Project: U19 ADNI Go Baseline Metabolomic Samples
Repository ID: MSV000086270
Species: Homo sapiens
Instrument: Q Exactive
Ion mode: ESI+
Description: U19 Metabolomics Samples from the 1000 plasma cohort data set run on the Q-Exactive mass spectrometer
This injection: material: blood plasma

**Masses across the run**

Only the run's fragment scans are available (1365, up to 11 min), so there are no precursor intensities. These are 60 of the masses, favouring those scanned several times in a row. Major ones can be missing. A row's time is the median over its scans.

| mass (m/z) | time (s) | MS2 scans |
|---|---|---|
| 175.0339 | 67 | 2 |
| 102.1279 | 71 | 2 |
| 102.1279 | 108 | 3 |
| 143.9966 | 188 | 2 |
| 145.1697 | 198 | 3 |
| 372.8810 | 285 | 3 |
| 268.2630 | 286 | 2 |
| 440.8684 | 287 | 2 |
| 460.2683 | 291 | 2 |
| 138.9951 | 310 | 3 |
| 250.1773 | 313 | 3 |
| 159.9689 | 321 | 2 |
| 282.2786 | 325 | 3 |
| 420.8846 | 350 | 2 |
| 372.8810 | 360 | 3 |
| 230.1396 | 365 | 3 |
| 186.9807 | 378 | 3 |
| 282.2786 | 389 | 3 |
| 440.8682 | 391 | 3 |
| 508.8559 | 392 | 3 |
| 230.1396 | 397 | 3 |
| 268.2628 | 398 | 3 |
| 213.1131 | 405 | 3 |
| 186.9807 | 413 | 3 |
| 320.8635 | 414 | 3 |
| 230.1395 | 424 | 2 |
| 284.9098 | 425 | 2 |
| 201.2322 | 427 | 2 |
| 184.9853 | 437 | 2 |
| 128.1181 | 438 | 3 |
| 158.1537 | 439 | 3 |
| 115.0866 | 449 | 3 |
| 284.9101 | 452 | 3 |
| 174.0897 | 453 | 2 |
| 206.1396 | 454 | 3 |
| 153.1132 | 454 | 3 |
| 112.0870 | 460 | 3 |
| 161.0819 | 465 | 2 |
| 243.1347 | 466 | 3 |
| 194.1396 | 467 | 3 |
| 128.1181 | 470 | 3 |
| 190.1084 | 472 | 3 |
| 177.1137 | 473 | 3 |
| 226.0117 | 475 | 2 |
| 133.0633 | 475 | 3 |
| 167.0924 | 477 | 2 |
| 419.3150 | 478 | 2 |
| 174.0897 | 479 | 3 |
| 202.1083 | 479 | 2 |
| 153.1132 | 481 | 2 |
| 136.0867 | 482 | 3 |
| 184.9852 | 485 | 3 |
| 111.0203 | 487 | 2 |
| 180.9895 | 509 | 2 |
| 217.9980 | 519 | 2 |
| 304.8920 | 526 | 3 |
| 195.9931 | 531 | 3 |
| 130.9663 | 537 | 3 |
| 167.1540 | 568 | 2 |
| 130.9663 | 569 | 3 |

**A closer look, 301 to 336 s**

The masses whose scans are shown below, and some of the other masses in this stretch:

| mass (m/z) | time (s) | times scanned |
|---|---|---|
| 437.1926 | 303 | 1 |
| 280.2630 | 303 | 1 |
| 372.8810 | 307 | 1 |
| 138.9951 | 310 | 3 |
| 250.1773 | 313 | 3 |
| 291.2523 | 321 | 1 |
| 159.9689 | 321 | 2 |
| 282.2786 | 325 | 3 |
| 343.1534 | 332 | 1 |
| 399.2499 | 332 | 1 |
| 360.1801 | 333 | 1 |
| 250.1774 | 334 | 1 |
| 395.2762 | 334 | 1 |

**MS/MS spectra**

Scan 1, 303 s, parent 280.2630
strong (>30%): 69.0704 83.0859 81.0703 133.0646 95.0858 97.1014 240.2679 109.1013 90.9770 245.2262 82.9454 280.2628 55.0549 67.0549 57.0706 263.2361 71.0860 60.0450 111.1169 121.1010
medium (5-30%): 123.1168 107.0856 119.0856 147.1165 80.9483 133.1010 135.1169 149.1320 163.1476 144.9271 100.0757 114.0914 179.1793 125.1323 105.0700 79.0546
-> Composition C18H34NO+; not identified further. (p = 1.00).
Peak assignments: 280.2628: precursor; 263.2361: C18H31O+ (loss of NH3); 245.2262: C18H29+ (loss of H2O + NH3); 179.1793: C13H23+; 163.1476: C12H19+; 149.1320: C11H17+; 147.1165: C11H15+; 135.1169: C10H15+; 133.1010: C10H13+; 125.1323: C9H17+; 123.1168: C9H15+; 121.1010: C9H13+; 119.0856: C9H11+; 114.0914: C6H12NO+; 111.1169: C8H15+; 109.1013: C8H13+; 107.0856: C8H11+; 105.0700: C8H9+; 100.0757: C5H10NO+; 97.1014: C7H13+; 95.0858: C7H11+; 83.0859: C6H11+; 81.0703: C6H9+; 79.0546: C6H7+; 71.0860: C5H11+; 69.0704: C5H9+; 67.0549: C5H7+; 60.0450: C2H6NO+; 57.0706: C4H9+; 55.0549: C4H7+

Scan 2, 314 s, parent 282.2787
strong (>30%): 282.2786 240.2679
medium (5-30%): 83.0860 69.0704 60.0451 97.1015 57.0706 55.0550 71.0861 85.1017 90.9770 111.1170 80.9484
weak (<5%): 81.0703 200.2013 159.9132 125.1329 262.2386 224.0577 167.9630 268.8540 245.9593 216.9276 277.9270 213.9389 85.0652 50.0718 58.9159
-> Composition C18H36NO+; not identified further. (p = 1.00).
Ranked candidates: N-[(E)-hexadec-2-enyl]acetamide, CCCCCCCCCCCCCC=CCNC(C)=O as [M+H]+ (0.44); N-[(2S,3R)-3-hydroxyhexadecan-2-yl]acetamide, CCCCCCCCCCCCCC(O)C(C)NC(C)=O as [M+H-H2O]+ (0.08); none of these (0.48)
Peak assignments: 282.2786: precursor; 240.2679: C16H34N+ (loss of C2H2O); 200.2013: C12H26NO+ (loss of C6H10); 125.1329: C9H17+; 111.1170: C8H15+; 97.1015: C7H13+; 85.1017: C6H13+; 85.0652: C5H9O+; 83.0860: C6H11+; 81.0703: C6H9+; 71.0861: C5H11+; 69.0704: C5H9+; 60.0451: C2H6NO+; 57.0706: C4H9+; 55.0550: C4H7+

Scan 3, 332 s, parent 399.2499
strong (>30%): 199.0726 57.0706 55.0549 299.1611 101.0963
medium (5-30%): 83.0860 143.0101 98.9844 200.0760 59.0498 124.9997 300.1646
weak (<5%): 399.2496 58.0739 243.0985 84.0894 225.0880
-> C18H39O7P, seen as [M+H]+; assigned to Tri(butoxyethyl)phosphate, CCCCOCCOP(=O)(OCCOCCCC)OCCOCCCC. (p = 0.97). Likely class: Organic phosphoric acids and derivatives.
Ranked candidates for C18H39O7P [M+H]+: Tri(butoxyethyl)phosphate, CCCCOCCOP(=O)(OCCOCCCC)OCCOCCCC (0.97); none of these (0.03)
Peak assignments: 399.2496: precursor; 299.1611: C12H28O6P+; 199.0726: C6H16O5P+; 143.0101: C2H8O5P+; 124.9997: C2H6O4P+; 101.0963: C6H13O+; 98.9844: H4O4P+; 83.0860: C6H11+; 59.0498: C3H7O+; 57.0706: C4H9+; 55.0549: C4H7+

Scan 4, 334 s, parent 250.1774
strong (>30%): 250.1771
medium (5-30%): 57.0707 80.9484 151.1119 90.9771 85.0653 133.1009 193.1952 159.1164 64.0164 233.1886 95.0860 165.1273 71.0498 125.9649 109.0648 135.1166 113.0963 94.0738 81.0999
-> Composition C13H25NNaO2+; not identified further. This ion alone may not settle the call. (p = 0.98).
Peak assignments: 250.1771: precursor; 165.1273: C11H17O+; 159.1164: C12H15+; 151.1119: C10H15O+; 135.1166: C10H15+; 133.1009: C10H13+; 113.0963: C7H13O+; 109.0648: C7H9O+; 95.0860: C7H11+; 85.0653: C5H9O+; 71.0498: C4H7O+; 64.0164: C2H3NNa+; 57.0707: C4H9+

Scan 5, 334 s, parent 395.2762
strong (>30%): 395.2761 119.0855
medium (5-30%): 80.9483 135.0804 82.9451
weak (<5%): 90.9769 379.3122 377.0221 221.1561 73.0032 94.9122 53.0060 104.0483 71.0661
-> Likely formula C21H40O5 ([M+Na]+, ion C21H40NaO5+). This ion alone may not settle the call. (p = 0.91).
Peak assignments: 395.2761: precursor; 135.0804: C9H11O+; 119.0855: C9H11+

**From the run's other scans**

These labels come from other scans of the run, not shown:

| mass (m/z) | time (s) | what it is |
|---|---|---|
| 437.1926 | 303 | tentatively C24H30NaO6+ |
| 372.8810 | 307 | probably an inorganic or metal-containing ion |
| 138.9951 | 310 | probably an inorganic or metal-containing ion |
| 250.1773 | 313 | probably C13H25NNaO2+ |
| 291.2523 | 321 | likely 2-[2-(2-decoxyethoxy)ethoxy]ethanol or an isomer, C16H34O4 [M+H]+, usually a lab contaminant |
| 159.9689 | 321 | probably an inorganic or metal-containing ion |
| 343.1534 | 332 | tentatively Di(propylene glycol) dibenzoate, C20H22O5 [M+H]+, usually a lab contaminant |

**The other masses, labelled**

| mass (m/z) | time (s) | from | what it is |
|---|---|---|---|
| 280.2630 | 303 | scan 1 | C18H34NO+ |
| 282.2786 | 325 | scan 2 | C18H36NO+ |
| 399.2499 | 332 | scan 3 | Tri(butoxyethyl)phosphate, C18H39O7P [M+H]+, usually a lab contaminant |
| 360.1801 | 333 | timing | probably [M+NH4]+ of the molecule that gives 343.1534 (tentatively Di(propylene glycol) dibenzoate), usually a lab contaminant |
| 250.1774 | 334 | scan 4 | probably C13H25NNaO2+ |
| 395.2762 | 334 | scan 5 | probably C21H40O5 [M+Na]+ |

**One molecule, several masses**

- At 332 s, 2 masses probably come from one molecule, tentatively Di(propylene glycol) dibenzoate (C20H22O5), usually a lab contaminant: 343.1534 [M+H]+ and 360.1801 [M+NH4]+.